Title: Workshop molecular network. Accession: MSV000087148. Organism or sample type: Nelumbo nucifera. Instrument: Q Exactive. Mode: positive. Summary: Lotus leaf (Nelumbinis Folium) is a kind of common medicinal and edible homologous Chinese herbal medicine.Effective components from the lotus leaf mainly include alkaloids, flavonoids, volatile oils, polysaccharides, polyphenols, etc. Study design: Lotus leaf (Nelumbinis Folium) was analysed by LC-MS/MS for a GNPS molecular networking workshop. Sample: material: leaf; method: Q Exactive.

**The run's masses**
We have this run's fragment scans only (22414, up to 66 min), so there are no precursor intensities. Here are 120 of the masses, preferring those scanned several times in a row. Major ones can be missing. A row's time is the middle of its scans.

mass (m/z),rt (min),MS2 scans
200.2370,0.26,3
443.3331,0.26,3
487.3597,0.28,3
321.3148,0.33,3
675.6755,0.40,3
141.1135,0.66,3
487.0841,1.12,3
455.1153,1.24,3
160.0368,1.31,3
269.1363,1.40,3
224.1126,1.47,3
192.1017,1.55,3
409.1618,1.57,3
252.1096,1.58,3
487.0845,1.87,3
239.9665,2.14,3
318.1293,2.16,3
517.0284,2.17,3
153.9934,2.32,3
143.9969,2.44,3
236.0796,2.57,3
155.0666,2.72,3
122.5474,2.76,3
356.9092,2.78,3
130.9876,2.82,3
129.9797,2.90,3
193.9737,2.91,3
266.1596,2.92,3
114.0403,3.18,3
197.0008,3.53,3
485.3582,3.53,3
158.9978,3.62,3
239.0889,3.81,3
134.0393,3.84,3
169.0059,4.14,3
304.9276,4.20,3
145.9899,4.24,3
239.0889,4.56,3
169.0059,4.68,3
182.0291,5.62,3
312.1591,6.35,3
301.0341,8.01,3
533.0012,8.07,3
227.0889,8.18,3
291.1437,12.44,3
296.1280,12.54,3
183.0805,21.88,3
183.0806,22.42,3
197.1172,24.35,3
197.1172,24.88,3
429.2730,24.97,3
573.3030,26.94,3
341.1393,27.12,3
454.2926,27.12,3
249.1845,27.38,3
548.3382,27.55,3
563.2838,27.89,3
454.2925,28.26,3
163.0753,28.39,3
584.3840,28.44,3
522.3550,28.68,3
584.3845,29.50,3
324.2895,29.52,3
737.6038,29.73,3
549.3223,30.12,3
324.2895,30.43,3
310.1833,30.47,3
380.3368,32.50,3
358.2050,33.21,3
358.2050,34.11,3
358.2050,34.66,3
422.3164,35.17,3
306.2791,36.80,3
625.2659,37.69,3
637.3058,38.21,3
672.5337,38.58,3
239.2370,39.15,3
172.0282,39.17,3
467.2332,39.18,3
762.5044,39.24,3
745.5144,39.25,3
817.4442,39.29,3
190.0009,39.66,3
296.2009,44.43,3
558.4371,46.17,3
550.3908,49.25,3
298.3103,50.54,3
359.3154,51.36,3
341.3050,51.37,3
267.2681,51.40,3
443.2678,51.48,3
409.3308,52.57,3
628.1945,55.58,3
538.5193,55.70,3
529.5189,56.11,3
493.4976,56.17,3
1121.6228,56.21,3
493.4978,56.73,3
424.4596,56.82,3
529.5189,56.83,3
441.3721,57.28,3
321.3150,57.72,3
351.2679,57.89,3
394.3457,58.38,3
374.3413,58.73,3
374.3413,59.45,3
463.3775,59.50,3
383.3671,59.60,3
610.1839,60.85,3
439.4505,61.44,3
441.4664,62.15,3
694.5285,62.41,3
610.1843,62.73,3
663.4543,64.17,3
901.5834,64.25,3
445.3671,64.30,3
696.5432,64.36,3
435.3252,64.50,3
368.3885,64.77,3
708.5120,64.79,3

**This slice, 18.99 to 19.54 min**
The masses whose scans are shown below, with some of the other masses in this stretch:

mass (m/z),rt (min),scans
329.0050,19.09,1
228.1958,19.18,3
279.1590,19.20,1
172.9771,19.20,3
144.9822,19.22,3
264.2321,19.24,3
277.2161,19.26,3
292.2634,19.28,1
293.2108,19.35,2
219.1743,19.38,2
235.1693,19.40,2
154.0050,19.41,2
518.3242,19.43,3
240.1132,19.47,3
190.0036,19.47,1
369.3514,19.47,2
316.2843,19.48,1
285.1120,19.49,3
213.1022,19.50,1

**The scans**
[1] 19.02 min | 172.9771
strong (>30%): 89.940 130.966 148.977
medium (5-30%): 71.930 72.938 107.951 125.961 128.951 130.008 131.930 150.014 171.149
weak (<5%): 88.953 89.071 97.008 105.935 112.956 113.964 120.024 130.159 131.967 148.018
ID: Reads as inorganic or metal-containing ion.

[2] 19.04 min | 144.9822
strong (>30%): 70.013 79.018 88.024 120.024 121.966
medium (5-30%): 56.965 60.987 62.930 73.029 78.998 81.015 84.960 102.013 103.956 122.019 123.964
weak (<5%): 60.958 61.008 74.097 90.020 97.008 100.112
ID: Precursor loses C2H4O2 to 84.960.

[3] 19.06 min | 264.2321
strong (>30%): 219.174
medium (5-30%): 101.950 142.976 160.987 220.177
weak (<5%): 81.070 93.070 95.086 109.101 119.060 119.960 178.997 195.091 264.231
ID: Ion formula C17H30NO+; adduct and structure open. Class: Benzene and substituted derivatives.
Annotated peaks: 219.174 = C15H23O+ (C2H7N lost); 264.231 = precursor

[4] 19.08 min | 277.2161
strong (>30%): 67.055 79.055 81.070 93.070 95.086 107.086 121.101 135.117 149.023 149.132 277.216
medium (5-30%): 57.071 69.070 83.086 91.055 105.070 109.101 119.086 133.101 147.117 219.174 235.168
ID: Ion formula C18H29O2+; adduct and structure open. Class: Fatty Acyls.
Annotated peaks: 57.071 = C4H9+; 67.055 = C5H7+; 69.070 = C5H9+; 79.055 = C6H7+; 81.070 = C6H9+; 83.086 = C6H11+; 91.055 = C7H7+; 93.070 = C7H9+; 95.086 = C7H11+; 105.070 = C8H9+; 107.086 = C8H11+; 109.101 = C8H13+; 119.086 = C9H11+; 121.101 = C9H13+; 133.101 = C10H13+; 135.117 = C10H15+; 147.117 = C11H15+; 149.132 = C11H17+; 219.174 = C15H23O+ (C3H6O lost); 277.216 = precursor

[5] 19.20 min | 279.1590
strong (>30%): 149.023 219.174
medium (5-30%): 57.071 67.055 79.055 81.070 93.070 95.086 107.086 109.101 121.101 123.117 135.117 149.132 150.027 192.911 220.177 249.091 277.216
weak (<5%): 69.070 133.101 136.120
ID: Ion C16H23O4+, likely [M+H]+ of C16H22O4; structure open. Class: Benzene and substituted derivatives.
Annotated peaks: 57.071 = C4H9+; 67.055 = C5H7+; 69.070 = C5H9+; 79.055 = C6H7+; 81.070 = C6H9+; 93.070 = C7H9+; 95.086 = C7H11+; 107.086 = C8H11+; 109.101 = C8H13+; 121.101 = C9H13+; 123.117 = C9H15+; 133.101 = C10H13+; 135.117 = C10H15+; 149.023 = C8H5O3+; 149.132 = C11H17+
Ranked candidates for C16H22O4 [M+H]+: Dibutyl phthalate, CCCCOC(=O)c1ccccc1C(=O)OCCCC, p=18%; Diisobutyl phthalate, CC(C)COC(=O)c1ccccc1C(=O)OCC(C)C, p=6%; MEHP, CCCCC(CC)COC(=O)c1ccccc1C(=O)O, p=3%; something else, p=73%

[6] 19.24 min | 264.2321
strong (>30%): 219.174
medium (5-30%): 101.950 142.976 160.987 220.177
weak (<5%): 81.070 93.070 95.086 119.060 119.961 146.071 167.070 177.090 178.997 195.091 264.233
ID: Ion formula C17H30NO+; adduct and structure open. Class: Benzene and substituted derivatives.
Annotated peaks: 219.174 = C15H23O+ (C2H7N lost); 264.233 = precursor

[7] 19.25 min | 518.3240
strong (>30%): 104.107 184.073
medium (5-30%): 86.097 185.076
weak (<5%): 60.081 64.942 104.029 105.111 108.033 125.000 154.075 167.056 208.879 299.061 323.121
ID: Fragments are those of a lysophosphatidylcholine. Mass fits LPC 18:3, C26H48NO7P, as [M+H]+.
Annotated peaks: 86.097 = C5H12N+; 104.107 = C5H14NO+; 184.073 = C5H15NO4P+

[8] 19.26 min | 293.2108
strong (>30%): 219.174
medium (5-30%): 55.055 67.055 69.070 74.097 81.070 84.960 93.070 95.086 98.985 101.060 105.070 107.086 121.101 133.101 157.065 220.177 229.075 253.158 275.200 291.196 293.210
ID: Ion formula C18H29O3+; adduct and structure open.
Annotated peaks: 55.055 = C4H7+; 67.055 = C5H7+; 69.070 = C5H9+; 81.070 = C6H9+; 93.070 = C7H9+; 95.086 = C7H11+; 101.060 = C5H9O2+; 105.070 = C8H9+; 107.086 = C8H11+; 121.101 = C9H13+; 133.101 = C10H13+; 157.065 = C11H9O+; 219.174 = C15H23O+ (C3H6O2 lost); 275.200 = C18H27O2+ (H2O lost); 293.210 = precursor

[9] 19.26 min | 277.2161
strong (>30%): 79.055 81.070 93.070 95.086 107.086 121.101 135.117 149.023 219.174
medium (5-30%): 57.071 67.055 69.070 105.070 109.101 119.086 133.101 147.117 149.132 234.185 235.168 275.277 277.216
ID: Ion formula C18H29O2+; adduct and structure open.
Annotated peaks: 57.071 = C4H9+; 67.055 = C5H7+; 69.070 = C5H9+; 79.055 = C6H7+; 81.070 = C6H9+; 93.070 = C7H9+; 95.086 = C7H11+; 105.070 = C8H9+; 107.086 = C8H11+; 109.101 = C8H13+; 119.086 = C9H11+; 121.101 = C9H13+; 133.101 = C10H13+; 135.117 = C10H15+; 147.117 = C11H15+; 149.132 = C11H17+; 219.174 = C15H23O+ (C3H6O lost); 277.216 = precursor

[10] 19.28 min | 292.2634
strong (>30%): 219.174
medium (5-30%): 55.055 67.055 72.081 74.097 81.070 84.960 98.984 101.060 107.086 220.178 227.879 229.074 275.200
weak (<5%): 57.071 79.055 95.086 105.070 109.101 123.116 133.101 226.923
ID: Ion formula C19H34NO+; adduct and structure open.
Annotated peaks: 55.055 = C4H7+; 57.071 = C4H9+; 67.055 = C5H7+; 72.081 = C4H10N+; 74.097 = C4H12N+; 79.055 = C6H7+; 81.070 = C6H9+; 95.086 = C7H11+; 107.086 = C8H11+; 123.116 = C9H15+; 133.101 = C10H13+; 219.174 = C15H23O+ (C4H11N lost)

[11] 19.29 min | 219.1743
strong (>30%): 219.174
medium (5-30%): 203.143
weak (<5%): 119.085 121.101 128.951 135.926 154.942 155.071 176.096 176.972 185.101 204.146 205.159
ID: Ion formula C15H23O+; adduct and structure open.
Annotated peaks: 119.085 = C9H11+; 121.101 = C9H13+ (C6H10O lost); 203.143 = C14H19O+ (CH4 lost); 205.159 = C14H21O+ (CH2 lost); 219.174 = precursor
Ranked candidates for C15H24O2 [M+H-H2O]+: 3,5-Di-tert-butyl-4-hydroxybenzyl alcohol, CC(C)(C)c1cc(CO)cc(C(C)(C)C)c1O, p=29%; 2,6-di-tert-butyl-4-methoxyphenol, COc1cc(C(C)(C)C)c(O)c(C(C)(C)C)c1, p=5%; something else, p=66%

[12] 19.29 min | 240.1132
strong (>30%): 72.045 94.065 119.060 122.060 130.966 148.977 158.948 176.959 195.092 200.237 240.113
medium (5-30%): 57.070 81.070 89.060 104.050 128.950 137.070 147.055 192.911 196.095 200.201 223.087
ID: Ion C14H14N3O+, likely [M+H]+ of C14H13N3O; structure open.
Annotated peaks: 57.070 = C4H9+; 72.045 = C3H6NO+; 81.070 = C6H9+; 94.065 = C6H8N+; 104.050 = C7H6N+; 119.060 = C7H7N2+; 122.060 = C7H8NO+; 137.070 = C7H9N2O+; 147.055 = C8H7N2O+ (C6H7N lost); 195.092 = C13H11N2+ (CH3NO lost); 223.087 = C14H11N2O+ (NH3 lost); 240.113 = precursor

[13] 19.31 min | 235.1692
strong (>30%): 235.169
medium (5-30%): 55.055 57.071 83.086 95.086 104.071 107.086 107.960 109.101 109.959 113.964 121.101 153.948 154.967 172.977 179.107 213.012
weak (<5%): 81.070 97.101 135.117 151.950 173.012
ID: Ion formula C15H23O2+; adduct and structure open.
Annotated peaks: 55.055 = C4H7+; 57.071 = C4H9+; 81.070 = C6H9+; 83.086 = C6H11+; 95.086 = C7H11+; 97.101 = C7H13+; 107.086 = C8H11+; 109.101 = C8H13+; 121.101 = C9H13+; 135.117 = C10H15+; 179.107 = C11H15O2+ (C4H8 lost); 235.169 = precursor

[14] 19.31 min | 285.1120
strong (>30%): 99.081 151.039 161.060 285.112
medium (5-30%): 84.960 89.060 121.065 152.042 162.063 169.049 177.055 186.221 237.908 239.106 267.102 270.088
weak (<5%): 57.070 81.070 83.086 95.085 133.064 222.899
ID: Ion C17H17O4+, likely [M+H]+ of C17H16O4; structure open.
Annotated peaks: 57.070 = C4H9+; 81.070 = C6H9+; 83.086 = C6H11+; 99.081 = C6H11O+; 121.065 = C8H9O+; 151.039 = C8H7O3+; 161.060 = C10H9O2+; 169.049 = C8H9O4+; 177.055 = C10H9O3+; 267.102 = C17H15O3+ (H2O lost); 285.112 = precursor
Ranked candidates for C17H16O4 [M+H]+: Isoliquiritigenin 4,4'-dimethyl ether, COc1ccc(C=CC(=O)c2ccc(OC)cc2O)cc1, p=6%; COc1ccc(C2CC(=O)c3ccc(OC)cc3O2)cc1, p=4%; something else, p=90%

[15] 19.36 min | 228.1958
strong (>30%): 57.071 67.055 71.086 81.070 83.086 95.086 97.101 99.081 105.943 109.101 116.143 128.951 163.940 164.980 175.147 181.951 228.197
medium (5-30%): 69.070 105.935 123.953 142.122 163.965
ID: Ion formula C13H26NO2+; adduct and structure open.
Annotated peaks: 57.071 = C4H9+; 67.055 = C5H7+; 69.070 = C5H9+; 71.086 = C5H11+; 81.070 = C6H9+; 83.086 = C6H11+; 95.086 = C7H11+; 97.101 = C7H13+; 99.081 = C6H11O+; 109.101 = C8H13+; 175.147 = C13H19+ (2 H2O + NH3 lost); 228.197 = precursor

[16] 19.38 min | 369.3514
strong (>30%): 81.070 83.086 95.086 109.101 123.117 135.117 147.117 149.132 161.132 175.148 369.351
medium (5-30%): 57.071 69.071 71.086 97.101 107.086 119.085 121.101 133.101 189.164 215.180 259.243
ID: Ion formula C27H45+; adduct and structure open. Class: Steroids and steroid derivatives.
Annotated peaks: 57.071 = C4H9+; 69.071 = C5H9+; 71.086 = C5H11+; 81.070 = C6H9+; 83.086 = C6H11+; 95.086 = C7H11+; 97.101 = C7H13+; 107.086 = C8H11+; 109.101 = C8H13+; 119.085 = C9H11+; 121.101 = C9H13+; 123.117 = C9H15+; 133.101 = C10H13+; 135.117 = C10H15+; 147.117 = C11H15+; 149.132 = C11H17+; 161.132 = C12H17+; 175.148 = C13H19+; 189.164 = C14H21+; 215.180 = C16H23+; 259.243 = C19H31+; 369.351 = precursor

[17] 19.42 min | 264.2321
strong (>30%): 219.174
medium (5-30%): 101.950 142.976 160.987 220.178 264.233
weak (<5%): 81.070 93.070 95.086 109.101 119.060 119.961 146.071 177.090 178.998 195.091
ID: Ion formula C17H30NO+; adduct and structure open. Class: Benzene and substituted derivatives.
Annotated peaks: 219.174 = C15H23O+ (C2H7N lost); 264.233 = precursor

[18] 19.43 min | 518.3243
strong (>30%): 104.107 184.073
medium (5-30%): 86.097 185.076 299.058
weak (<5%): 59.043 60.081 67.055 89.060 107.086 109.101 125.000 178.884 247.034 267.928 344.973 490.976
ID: Lipid: LPC 18:3 (C26H48NO7P, [M+H]+).
Annotated peaks: 86.097 = C5H12N+; 104.107 = C5H14NO+; 125.000 = C2H6O4P+; 184.073 = C5H15NO4P+

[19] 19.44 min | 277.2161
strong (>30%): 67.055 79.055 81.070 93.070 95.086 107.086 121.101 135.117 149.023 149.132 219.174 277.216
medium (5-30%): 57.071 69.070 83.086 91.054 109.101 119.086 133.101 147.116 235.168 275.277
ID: Ion formula C18H29O2+; adduct and structure open. Class: Fatty Acyls.
Annotated peaks: 57.071 = C4H9+; 67.055 = C5H7+; 69.070 = C5H9+; 79.055 = C6H7+; 81.070 = C6H9+; 83.086 = C6H11+; 91.054 = C7H7+; 93.070 = C7H9+; 95.086 = C7H11+; 107.086 = C8H11+; 109.101 = C8H13+; 119.086 = C9H11+; 121.101 = C9H13+; 133.101 = C10H13+; 135.117 = C10H15+; 147.116 = C11H15+; 149.132 = C11H17+; 219.174 = C15H23O+ (C3H6O lost); 277.216 = precursor

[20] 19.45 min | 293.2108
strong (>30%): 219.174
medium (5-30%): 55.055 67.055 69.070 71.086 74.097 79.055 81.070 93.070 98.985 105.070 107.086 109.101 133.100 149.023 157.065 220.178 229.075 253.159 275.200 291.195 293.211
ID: Ion formula C18H29O3+; adduct and structure open.
Annotated peaks: 55.055 = C4H7+; 67.055 = C5H7+; 69.070 = C5H9+; 71.086 = C5H11+; 79.055 = C6H7+; 81.070 = C6H9+; 93.070 = C7H9+; 105.070 = C8H9+; 107.086 = C8H11+; 109.101 = C8H13+; 133.100 = C10H13+; 157.065 = C11H9O+; 219.174 = C15H23O+ (C3H6O2 lost); 275.200 = C18H27O2+ (H2O lost); 293.211 = precursor

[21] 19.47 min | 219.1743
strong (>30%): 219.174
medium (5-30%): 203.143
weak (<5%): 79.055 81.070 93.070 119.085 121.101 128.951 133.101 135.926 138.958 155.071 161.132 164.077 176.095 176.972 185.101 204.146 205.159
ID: Ion formula C15H23O+; adduct and structure open.
Annotated peaks: 79.055 = C6H7+; 81.070 = C6H9+; 93.070 = C7H9+; 119.085 = C9H11+; 121.101 = C9H13+ (C6H10O lost); 133.101 = C10H13+ (C5H10O lost); 161.132 = C12H17+ (C3H6O lost); 203.143 = C14H19O+ (CH4 lost); 205.159 = C14H21O+ (CH2 lost); 219.174 = precursor
Ranked candidates for C15H24O2 [M+H-H2O]+: 3,5-Di-tert-butyl-4-hydroxybenzyl alcohol, CC(C)(C)c1cc(CO)cc(C(C)(C)C)c1O, p=29%; 2,6-di-tert-butyl-4-methoxyphenol, COc1cc(C(C)(C)C)c(O)c(C(C)(C)C)c1, p=5%; something else, p=66%

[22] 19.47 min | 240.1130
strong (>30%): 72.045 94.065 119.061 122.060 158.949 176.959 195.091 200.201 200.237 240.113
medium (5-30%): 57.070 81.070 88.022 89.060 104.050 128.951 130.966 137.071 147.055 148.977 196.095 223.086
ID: Ion C14H14N3O+, likely [M+H]+ of C14H13N3O; structure open.
Annotated peaks: 57.070 = C4H9+; 72.045 = C3H6NO+; 81.070 = C6H9+; 94.065 = C6H8N+; 104.050 = C7H6N+; 119.061 = C7H7N2+; 122.060 = C7H8NO+; 137.071 = C7H9N2O+; 147.055 = C8H7N2O+ (C6H7N lost); 195.091 = C13H11N2+ (CH3NO lost); 223.086 = C14H11N2O+ (NH3 lost); 240.113 = precursor

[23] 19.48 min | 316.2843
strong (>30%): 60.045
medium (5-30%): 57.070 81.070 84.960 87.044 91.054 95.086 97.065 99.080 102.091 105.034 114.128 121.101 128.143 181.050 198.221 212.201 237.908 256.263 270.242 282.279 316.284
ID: Ion C18H38NO3+, likely [M+H]+ of C18H37NO3; structure open.
Annotated peaks: 57.070 = C4H9+; 60.045 = C2H6NO+; 81.070 = C6H9+; 87.044 = C4H7O2+; 91.054 = C7H7+; 95.086 = C7H11+; 97.065 = C6H9O+; 99.080 = C6H11O+; 102.091 = C5H12NO+; 114.128 = C7H16N+; 121.101 = C9H13+; 128.143 = C8H18N+; 198.221 = C13H28N+; 212.201 = C13H26NO+; 256.263 = C16H34NO+ (C2H4O2 lost); 316.284 = precursor

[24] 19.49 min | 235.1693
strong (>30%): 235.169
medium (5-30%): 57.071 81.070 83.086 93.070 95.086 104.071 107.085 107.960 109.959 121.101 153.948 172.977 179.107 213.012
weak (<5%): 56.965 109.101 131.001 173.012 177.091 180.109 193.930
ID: Ion formula C15H23O2+; adduct and structure open.
Annotated peaks: 57.071 = C4H9+; 81.070 = C6H9+; 83.086 = C6H11+; 93.070 = C7H9+; 95.086 = C7H11+; 107.085 = C8H11+; 109.101 = C8H13+; 121.101 = C9H13+; 177.091 = C11H13O2+ (C4H10 lost); 179.107 = C11H15O2+ (C4H8 lost); 235.169 = precursor

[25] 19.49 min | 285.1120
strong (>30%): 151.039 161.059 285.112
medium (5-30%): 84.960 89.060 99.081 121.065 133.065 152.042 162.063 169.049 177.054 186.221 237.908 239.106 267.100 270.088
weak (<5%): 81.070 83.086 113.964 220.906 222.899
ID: Ion C17H17O4+, likely [M+H]+ of C17H16O4; structure open.
Annotated peaks: 99.081 = C6H11O+; 121.065 = C8H9O+; 133.065 = C9H9O+; 151.039 = C8H7O3+; 161.059 = C10H9O2+; 169.049 = C8H9O4+; 177.054 = C10H9O3+; 285.112 = precursor
Ranked candidates for C17H16O4 [M+H]+: Isoliquiritigenin 4,4'-dimethyl ether, COc1ccc(C=CC(=O)c2ccc(OC)cc2O)cc1, p=6%; COc1ccc(C2CC(=O)c3ccc(OC)cc3O2)cc1, p=4%; something else, p=90%

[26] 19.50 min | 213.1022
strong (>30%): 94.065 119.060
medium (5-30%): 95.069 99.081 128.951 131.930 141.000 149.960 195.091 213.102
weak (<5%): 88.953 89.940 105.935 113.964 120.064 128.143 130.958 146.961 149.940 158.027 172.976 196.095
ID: Likely 1,3-Diphenylurea, O=C(Nc1ccccc1)Nc1ccccc1 (C13H12N2O, [M+H]+). Class: Benzene and substituted derivatives.
Annotated peaks: 94.065 = C6H8N+ (piece *Nc1ccccc1); 119.060 = C7H7N2+ (C6H6O lost); 195.091 = C13H11N2+ (H2O lost); 213.102 = precursor
Ranked candidates for C13H12N2O [M+H]+: 1,3-Diphenylurea, O=C(Nc1ccccc1)Nc1ccccc1, p=73%; something else, p=27%

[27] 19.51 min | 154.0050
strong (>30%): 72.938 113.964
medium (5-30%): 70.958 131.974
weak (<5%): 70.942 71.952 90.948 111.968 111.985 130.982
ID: Reads as inorganic or metal-containing ion.

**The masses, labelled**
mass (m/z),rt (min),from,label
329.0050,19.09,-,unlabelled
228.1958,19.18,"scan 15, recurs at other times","C13H26NO2+ (perhaps background, or a peak's tail)"
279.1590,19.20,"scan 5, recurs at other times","probably C16H22O4 [M+H]+ (perhaps background, or a peak's tail)"
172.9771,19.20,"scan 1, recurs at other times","probably an inorganic or metal-containing ion (perhaps background, or a peak's tail)"
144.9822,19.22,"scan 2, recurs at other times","unlabelled (perhaps background, or a peak's tail)"
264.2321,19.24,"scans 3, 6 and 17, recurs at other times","C17H30NO+ (perhaps background, or a peak's tail)"
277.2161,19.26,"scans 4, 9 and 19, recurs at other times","C18H29O2+ (perhaps background, or a peak's tail)"
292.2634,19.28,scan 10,C19H34NO+
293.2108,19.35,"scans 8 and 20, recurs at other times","C18H29O3+ (perhaps background, or a peak's tail)"
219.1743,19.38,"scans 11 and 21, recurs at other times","C15H23O+ (perhaps background, or a peak's tail)"
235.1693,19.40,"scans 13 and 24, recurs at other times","C15H23O2+ (perhaps background, or a peak's tail)"
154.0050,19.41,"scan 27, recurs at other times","probably an inorganic or metal-containing ion (perhaps background, or a peak's tail)"
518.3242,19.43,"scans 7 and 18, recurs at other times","LPC 18:3, C26H48NO7P [M+H]+ (perhaps background, or a peak's tail)"
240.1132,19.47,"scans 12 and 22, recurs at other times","probably C14H13N3O [M+H]+ (perhaps background, or a peak's tail)"
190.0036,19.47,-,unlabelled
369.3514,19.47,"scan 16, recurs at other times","C27H45+ (perhaps background, or a peak's tail)"
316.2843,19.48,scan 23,probably C18H37NO3 [M+H]+
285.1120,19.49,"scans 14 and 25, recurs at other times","probably C17H16O4 [M+H]+ (perhaps background, or a peak's tail)"
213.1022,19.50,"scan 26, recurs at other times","likely 1,3-Diphenylurea, C13H12N2O [M+H]+, usually a lab contaminant (perhaps background, or a peak's tail)"